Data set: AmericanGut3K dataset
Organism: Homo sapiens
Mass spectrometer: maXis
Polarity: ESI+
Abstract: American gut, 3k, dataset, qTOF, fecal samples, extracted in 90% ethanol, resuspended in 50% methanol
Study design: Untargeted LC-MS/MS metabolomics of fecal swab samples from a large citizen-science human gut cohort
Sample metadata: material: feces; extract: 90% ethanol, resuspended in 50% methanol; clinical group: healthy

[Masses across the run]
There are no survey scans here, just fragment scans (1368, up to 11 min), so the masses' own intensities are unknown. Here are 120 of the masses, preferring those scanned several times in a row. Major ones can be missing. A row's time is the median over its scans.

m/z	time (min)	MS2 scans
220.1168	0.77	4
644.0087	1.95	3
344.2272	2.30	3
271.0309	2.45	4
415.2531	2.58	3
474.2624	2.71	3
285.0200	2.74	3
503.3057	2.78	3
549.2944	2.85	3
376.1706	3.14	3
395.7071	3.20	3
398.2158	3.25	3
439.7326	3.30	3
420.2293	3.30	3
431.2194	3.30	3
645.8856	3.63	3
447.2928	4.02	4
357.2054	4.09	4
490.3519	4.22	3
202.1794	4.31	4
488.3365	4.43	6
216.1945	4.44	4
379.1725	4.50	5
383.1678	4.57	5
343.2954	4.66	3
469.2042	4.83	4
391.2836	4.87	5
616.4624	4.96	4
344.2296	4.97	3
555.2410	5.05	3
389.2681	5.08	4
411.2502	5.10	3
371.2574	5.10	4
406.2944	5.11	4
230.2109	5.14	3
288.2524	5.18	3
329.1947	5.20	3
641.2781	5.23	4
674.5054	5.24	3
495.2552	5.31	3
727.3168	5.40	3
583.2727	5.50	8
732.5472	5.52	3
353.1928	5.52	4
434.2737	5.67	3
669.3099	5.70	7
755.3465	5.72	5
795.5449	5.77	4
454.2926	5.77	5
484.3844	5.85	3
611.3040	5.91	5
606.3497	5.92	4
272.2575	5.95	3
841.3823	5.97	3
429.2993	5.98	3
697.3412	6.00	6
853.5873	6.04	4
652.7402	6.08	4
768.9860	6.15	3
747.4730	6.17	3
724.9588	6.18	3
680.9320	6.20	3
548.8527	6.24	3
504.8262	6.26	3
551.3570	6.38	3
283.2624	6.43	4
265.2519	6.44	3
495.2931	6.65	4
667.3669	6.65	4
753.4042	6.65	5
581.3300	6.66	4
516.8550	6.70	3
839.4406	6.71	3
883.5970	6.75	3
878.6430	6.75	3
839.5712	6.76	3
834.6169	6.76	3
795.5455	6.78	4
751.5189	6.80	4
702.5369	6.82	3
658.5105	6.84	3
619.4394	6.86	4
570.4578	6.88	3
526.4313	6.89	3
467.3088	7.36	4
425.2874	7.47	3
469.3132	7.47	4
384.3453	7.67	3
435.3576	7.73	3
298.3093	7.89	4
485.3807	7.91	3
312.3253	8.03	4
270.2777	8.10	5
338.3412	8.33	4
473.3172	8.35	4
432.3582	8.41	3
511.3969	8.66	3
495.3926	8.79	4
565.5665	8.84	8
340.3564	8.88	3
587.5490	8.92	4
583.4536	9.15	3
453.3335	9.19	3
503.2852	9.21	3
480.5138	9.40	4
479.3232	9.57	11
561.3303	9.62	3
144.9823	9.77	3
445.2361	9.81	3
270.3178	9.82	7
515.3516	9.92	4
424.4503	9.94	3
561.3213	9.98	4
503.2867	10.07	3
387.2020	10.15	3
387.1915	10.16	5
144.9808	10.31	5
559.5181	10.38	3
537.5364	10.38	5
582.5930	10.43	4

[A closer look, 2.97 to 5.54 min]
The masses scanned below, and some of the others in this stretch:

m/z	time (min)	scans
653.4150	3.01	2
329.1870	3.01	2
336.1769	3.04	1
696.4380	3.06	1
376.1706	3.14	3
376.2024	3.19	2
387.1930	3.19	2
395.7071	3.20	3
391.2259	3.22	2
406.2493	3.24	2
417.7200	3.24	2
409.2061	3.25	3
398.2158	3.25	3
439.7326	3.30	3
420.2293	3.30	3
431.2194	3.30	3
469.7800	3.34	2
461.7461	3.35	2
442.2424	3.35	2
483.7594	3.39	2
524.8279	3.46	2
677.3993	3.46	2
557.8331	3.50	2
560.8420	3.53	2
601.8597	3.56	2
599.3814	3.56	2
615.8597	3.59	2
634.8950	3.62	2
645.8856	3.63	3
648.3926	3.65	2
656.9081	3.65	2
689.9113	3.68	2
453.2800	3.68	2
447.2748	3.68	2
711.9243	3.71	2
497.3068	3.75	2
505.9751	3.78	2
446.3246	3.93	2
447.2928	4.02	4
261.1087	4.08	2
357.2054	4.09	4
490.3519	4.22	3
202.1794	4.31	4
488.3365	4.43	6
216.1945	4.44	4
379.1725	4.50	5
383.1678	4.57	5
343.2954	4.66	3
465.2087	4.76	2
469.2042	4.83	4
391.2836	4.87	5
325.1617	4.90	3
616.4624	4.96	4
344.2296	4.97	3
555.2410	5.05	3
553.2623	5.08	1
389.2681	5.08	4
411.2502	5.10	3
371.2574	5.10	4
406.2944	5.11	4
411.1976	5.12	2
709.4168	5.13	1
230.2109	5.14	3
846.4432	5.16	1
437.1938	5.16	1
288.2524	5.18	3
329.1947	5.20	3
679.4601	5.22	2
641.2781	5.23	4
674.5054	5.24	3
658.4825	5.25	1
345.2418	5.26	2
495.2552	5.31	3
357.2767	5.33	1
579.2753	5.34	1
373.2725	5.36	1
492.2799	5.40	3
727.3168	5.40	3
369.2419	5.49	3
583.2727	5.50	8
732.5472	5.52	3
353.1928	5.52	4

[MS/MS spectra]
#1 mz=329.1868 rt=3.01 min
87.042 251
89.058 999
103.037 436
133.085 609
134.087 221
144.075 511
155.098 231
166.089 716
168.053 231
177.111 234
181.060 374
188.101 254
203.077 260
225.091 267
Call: Best ion formula, uncertain: C19H25N2O3+. A better scan would help confirm this.

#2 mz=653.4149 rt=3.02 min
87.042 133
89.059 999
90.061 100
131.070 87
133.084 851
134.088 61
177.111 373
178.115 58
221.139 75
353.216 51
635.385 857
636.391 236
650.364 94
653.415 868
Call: Low-mass fragments fit 131.070 C6H11O3+, 89.059 C4H9O2+.

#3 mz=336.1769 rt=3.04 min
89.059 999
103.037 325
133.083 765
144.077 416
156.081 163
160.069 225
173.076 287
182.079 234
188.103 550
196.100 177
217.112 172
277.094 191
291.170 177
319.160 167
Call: Low-mass fragments fit 156.081 C11H10N+, 89.059 C4H9O2+.

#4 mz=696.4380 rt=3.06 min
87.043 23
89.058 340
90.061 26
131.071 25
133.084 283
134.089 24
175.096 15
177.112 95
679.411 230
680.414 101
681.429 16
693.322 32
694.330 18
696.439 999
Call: Best ion formula, uncertain: C30H66NO16+. A better scan would help confirm this.

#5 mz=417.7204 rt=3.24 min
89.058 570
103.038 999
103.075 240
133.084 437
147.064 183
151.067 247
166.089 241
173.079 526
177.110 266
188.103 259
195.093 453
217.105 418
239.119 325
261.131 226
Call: Low-mass fragments fit 103.038 C4H7O3+.

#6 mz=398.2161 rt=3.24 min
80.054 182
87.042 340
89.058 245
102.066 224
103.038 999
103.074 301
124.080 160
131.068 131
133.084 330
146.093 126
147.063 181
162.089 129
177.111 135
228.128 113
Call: Reads as magnesium adduct ion (MgC16H37NO6Cl+). Confidence 0.57.

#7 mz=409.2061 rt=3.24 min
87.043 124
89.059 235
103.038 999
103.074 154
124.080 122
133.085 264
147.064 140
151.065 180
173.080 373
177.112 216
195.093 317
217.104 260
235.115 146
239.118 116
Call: Low-mass fragments fit 89.059 C4H9O2+, 87.043 C4H7O2+.

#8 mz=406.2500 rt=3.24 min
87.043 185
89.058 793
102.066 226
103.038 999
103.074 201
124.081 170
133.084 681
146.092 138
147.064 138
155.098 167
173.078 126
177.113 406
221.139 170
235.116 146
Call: Low-mass fragments fit 103.038 C4H7O3+, 87.043 C4H7O2+.

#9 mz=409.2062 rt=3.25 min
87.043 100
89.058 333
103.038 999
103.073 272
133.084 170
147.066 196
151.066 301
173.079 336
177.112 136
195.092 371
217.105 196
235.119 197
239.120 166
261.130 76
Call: Low-mass fragments fit 103.038 C4H7O3+, 87.043 C4H7O2+.

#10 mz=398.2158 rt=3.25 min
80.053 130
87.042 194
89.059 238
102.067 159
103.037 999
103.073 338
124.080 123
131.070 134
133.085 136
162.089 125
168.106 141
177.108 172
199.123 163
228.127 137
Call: Reads as magnesium adduct ion (MgC16H37NO6Cl+). Confidence 0.57.

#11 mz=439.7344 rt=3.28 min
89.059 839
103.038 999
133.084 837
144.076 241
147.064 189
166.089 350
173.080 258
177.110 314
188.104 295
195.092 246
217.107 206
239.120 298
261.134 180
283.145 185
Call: Low-mass fragments fit 103.038 C4H7O3+, 89.059 C4H9O2+.

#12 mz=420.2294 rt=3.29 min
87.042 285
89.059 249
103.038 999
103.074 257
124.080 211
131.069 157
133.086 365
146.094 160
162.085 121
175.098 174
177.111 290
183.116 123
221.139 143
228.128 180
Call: Low-mass fragments fit 103.038 C4H7O3+, 89.059 C4H9O2+.

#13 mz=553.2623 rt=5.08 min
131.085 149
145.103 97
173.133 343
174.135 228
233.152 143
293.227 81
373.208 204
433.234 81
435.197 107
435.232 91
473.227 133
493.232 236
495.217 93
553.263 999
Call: Best ion formula, uncertain: C26H42NaO11+. A better scan would help confirm this.

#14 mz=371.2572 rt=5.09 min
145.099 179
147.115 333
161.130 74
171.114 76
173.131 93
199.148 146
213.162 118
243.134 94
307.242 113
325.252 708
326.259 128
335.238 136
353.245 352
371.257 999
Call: Composition C24H35O3+; not identified further. A better scan would help confirm this. Confidence 0.97.
Annotated peaks: m/z 371.257 C24H35O3+ precursor; m/z 353.245 C24H33O2+ (loss of H2O); m/z 335.238 C24H31O+ (loss of 2 H2O); m/z 326.259 C23H34O+•; m/z 325.252 C23H33O+ (loss of CH2O2); m/z 307.242 C23H31+ (loss of CH2O2 + H2O); m/z 199.148 C15H19+; m/z 173.131 C13H17+

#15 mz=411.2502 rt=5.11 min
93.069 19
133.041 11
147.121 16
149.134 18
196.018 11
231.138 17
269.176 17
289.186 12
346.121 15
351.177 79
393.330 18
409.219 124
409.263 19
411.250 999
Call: Best ion formula, uncertain: C24H36NaO4+. A better scan would help confirm this.

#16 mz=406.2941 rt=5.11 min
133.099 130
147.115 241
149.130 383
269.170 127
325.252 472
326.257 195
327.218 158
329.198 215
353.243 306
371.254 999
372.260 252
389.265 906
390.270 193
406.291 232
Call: Composition C24H40NO4+; not identified further. A better scan would help confirm this.

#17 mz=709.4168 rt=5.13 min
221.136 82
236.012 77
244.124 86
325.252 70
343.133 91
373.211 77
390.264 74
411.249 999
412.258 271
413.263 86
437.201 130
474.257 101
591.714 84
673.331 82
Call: Best ion formula, uncertain: C38H61O12+. Confidence 0.60.
Annotated peaks: m/z 474.257 C27H38O7+•; m/z 437.201 C19H33O11+; m/z 412.258 C26H36O4+•; m/z 411.249 C26H35O4+; m/z 343.133 C23H19O3+; m/z 325.252 C23H33O+

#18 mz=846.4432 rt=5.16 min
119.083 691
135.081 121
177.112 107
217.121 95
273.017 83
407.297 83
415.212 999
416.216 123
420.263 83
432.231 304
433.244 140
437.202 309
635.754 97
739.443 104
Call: Best ion formula, uncertain: C48H64NO12+. Another ion of the same compound would help confirm this. Confidence 0.71.
Annotated peaks: m/z 437.202 C19H33O11+; m/z 433.244 C21H37O9+; m/z 432.231 C31H30NO+; m/z 415.212 C24H31O6+; m/z 407.297 C21H43O7+; m/z 217.121 C14H17O2+

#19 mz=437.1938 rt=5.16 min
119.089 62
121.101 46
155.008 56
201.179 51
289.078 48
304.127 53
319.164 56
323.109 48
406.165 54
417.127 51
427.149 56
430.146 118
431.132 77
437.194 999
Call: Best ion formula, uncertain: C24H30NaO6+. A better scan would help confirm this.

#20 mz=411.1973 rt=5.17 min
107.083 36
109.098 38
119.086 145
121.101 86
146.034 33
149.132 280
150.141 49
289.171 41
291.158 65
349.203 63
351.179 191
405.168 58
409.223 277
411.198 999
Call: Composition C19H32NaO8+; not identified further. A better scan would help confirm this. Confidence 0.90.
Annotated peaks: m/z 411.198 C19H32NaO8+ precursor; m/z 291.158 C17H23O4+; m/z 149.132 C11H17+; m/z 146.034 C7H7NaO2+•; m/z 121.101 C9H13+; m/z 119.086 C9H11+

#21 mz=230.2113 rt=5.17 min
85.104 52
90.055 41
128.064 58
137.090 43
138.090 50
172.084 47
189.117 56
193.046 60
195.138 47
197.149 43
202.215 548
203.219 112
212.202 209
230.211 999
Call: C13H28NO2+; most likely C13H27NO2 as [M+H]+. No structure assigned. A better scan would help confirm this. Confidence 0.87.
Annotated peaks: m/z 230.211 C13H28NO2+ precursor; m/z 202.215 C12H28NO+ (loss of CO); m/z 90.055 C3H8NO2+

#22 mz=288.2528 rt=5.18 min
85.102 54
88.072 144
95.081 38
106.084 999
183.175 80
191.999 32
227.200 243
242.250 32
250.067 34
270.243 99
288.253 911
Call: Composition C16H34NO3+; not identified further. A better scan would help confirm this.

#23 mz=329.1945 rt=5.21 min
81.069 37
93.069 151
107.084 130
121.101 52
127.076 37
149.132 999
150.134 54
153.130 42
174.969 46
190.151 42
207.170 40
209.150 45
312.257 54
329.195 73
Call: C17H29O6+; most likely C17H28O6 as [M+H]+. No structure assigned. A better scan would help confirm this. Confidence 0.73.
Annotated peaks: m/z 329.195 C17H29O6+ precursor; m/z 149.132 C11H17+; m/z 121.101 C9H13+; m/z 107.084 C8H11+; m/z 93.069 C7H9+

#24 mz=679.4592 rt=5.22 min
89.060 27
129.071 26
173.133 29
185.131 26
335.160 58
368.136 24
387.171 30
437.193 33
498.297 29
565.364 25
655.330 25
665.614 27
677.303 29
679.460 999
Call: Best ion formula, uncertain: C33H68NaO12+. Another ion of the same compound would help confirm this.

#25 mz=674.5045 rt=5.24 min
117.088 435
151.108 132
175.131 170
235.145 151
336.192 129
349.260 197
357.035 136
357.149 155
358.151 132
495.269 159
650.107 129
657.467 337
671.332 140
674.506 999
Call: Composition C33H72NO12+; not identified further. A better scan would help confirm this.

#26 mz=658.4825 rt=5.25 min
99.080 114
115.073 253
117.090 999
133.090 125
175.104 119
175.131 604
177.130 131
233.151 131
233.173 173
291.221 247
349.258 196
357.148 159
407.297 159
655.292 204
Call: Formula candidates: C35H68N3O6S+, score 0.10.

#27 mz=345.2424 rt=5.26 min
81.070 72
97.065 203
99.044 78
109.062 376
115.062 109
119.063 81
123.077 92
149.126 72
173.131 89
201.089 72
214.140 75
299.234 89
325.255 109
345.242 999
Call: Composition C22H33O3+; not identified further. A better scan would help confirm this.

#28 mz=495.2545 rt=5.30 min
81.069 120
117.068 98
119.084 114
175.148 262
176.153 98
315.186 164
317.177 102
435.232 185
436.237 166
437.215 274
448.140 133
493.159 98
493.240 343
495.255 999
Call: Best ion formula, uncertain: C24H40NaO9+. A better scan would help confirm this.

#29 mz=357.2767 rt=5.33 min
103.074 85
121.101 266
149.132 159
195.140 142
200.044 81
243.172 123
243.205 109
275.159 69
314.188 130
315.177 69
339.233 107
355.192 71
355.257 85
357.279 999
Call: Best ion formula, uncertain: C24H37O2+. A better scan would help confirm this.

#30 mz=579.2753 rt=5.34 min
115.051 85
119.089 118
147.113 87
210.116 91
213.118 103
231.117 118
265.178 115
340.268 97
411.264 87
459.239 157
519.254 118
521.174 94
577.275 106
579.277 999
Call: Best ion formula, uncertain: C28H44NaO11+. A better scan would help confirm this.

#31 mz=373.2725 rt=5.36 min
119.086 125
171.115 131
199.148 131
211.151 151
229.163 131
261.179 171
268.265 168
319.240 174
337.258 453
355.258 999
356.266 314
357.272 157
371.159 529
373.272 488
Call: Composition C24H37O3+; not identified further.

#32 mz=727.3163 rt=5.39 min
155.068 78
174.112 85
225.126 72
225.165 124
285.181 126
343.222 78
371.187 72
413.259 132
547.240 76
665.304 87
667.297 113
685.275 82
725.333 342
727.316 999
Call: Best ion formula, uncertain: C33H52NaO16+. Another ion of the same compound would help confirm this. Confidence 0.61.
Annotated peaks: m/z 727.316 C33H52NaO16+ precursor; m/z 667.297 C33H47O14+; m/z 665.304 C30H49O16+ (loss of C3H3Na); m/z 547.240 C25H39O13+; m/z 343.222 C20H32NaO3+; m/z 285.181 C17H26NaO2+; m/z 225.165 C17H21+; m/z 225.126 C16H17O+; m/z 155.068 C6H12NaO3+

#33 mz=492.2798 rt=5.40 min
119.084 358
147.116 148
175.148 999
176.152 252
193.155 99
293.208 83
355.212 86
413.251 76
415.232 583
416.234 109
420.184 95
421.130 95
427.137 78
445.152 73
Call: C23H42NO10+; most likely C23H38O10 as [M+NH4]+. No structure assigned. Confidence 0.82. Class: Carboxylic acids and derivatives.
Structure candidates for C23H38O10 [M+NH4]+, most likely first: (4,6,7,9-tetraacetyloxy-5-propyldecan-2-yl) acetate, CCCC(C(CC(C)OC(C)=O)OC(C)=O)C(OC(C)=O)C(CC(C)OC(C)=O)OC(C)=O 9%; CCCC(CC(CC(CC(CC(C)OC(C)=O)OC(C)=O)OC(C)=O)OC(C)=O)OC(C)=O (in silico) 5%; not listed 86%
Annotated peaks: m/z 420.184 C18H30NO10+ (loss of C5H12); m/z 415.232 C21H35O8+ (loss of C2H7NO2); m/z 413.251 C22H37O7+ (loss of CH5NO3); m/z 355.212 C19H31O6+; m/z 175.148 C13H19+; m/z 147.116 C11H15+

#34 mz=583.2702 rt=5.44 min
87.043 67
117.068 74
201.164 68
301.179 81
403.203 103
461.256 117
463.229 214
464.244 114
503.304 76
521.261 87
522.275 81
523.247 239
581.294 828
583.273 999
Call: Best ion formula, uncertain: C27H44NaO12+. A better scan would help confirm this.

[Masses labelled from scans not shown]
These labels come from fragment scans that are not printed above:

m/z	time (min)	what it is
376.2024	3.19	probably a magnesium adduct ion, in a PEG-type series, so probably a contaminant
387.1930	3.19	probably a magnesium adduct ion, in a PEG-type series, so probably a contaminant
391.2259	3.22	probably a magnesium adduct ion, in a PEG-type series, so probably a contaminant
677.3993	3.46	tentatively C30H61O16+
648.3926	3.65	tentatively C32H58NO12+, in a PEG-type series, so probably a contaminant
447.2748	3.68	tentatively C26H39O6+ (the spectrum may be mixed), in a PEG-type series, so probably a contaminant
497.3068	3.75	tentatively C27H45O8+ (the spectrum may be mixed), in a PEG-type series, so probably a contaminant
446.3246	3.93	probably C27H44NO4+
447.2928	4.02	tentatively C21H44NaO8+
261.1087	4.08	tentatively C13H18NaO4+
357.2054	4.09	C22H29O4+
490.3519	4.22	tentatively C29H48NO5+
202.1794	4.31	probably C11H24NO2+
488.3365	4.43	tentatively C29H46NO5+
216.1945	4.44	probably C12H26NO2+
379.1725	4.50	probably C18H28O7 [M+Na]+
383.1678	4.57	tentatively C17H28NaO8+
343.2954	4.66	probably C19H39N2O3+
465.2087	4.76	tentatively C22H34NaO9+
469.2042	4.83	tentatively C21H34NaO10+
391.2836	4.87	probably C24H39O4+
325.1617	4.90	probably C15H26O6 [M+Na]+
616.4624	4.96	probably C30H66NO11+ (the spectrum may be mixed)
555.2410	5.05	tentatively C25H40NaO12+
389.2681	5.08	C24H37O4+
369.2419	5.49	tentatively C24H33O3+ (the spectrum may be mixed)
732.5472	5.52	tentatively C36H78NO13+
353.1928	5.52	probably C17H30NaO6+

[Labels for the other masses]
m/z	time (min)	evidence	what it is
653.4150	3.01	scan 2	not assigned
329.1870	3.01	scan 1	tentatively C19H25N2O3+
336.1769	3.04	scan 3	not assigned
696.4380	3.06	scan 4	tentatively C30H66NO16+
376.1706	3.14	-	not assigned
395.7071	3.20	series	likely an ethoxylated polymer, in a series 44.026 Da apart in neutral mass
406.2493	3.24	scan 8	not assigned
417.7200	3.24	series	likely an ethoxylated polymer, in a series 44.026 Da apart in neutral mass
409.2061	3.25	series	likely an ethoxylated polymer, in a series 44.026 Da apart in neutral mass
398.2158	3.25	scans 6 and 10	probably a magnesium adduct ion, in a PEG-type series, so probably a contaminant
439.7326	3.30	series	likely an ethoxylated polymer, in a series 44.026 Da apart in neutral mass
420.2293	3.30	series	likely an ethoxylated polymer, in a series 44.026 Da apart in neutral mass
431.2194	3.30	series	likely an ethoxylated polymer, in a series 44.026 Da apart in neutral mass
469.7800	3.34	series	likely an ethoxylated polymer, in a series 44.026 Da apart in neutral mass
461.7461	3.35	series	likely an ethoxylated polymer, in a series 44.026 Da apart in neutral mass
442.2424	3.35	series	likely an ethoxylated polymer, in a series 44.026 Da apart in neutral mass
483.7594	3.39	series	likely an ethoxylated polymer, in a series 44.026 Da apart in neutral mass
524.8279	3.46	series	likely an ethoxylated polymer, in a series 44.026 Da apart in neutral mass
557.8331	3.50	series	likely an ethoxylated polymer, in a series 44.026 Da apart in neutral mass
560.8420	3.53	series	likely an ethoxylated polymer, in a series 44.026 Da apart in neutral mass
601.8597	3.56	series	likely an ethoxylated polymer, in a series 44.026 Da apart in neutral mass
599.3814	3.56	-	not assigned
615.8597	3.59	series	likely an ethoxylated polymer, in a series 44.026 Da apart in neutral mass
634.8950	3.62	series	likely an ethoxylated polymer, in a series 44.026 Da apart in neutral mass
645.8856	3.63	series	likely an ethoxylated polymer, in a series 44.026 Da apart in neutral mass
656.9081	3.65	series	likely an ethoxylated polymer, in a series 44.026 Da apart in neutral mass
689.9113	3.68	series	likely an ethoxylated polymer, in a series 44.026 Da apart in neutral mass
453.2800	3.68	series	likely an ethoxylated polymer, in a series 44.026 Da apart in neutral mass
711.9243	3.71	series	likely an ethoxylated polymer, in a series 44.026 Da apart in neutral mass
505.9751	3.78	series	likely an ethoxylated polymer, in a series 44.026 Da apart in neutral mass
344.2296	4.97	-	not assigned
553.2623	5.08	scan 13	tentatively C26H42NaO11+
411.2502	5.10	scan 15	tentatively C24H36NaO4+
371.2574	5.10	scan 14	probably C24H35O3+
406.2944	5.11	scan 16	probably C24H40NO4+
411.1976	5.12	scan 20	probably C19H32NaO8+
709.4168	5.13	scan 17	tentatively C38H61O12+
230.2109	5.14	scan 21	probably C13H27NO2 [M+H]+
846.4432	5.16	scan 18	tentatively C48H64NO12+
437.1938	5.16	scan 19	tentatively C24H30NaO6+
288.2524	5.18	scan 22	probably C16H34NO3+
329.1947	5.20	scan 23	probably C17H28O6 [M+H]+
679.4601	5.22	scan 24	tentatively C33H68NaO12+
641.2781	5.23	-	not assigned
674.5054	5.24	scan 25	probably C33H72NO12+
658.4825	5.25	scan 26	not assigned
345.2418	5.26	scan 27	probably C22H33O3+
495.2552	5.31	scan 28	tentatively C24H40NaO9+
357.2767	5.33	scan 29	tentatively C24H37O2+
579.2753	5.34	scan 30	tentatively C28H44NaO11+
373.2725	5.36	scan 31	probably C24H37O3+
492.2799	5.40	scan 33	probably C23H38O10 [M+NH4]+
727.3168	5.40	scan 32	tentatively C33H52NaO16+
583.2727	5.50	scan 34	tentatively C27H44NaO12+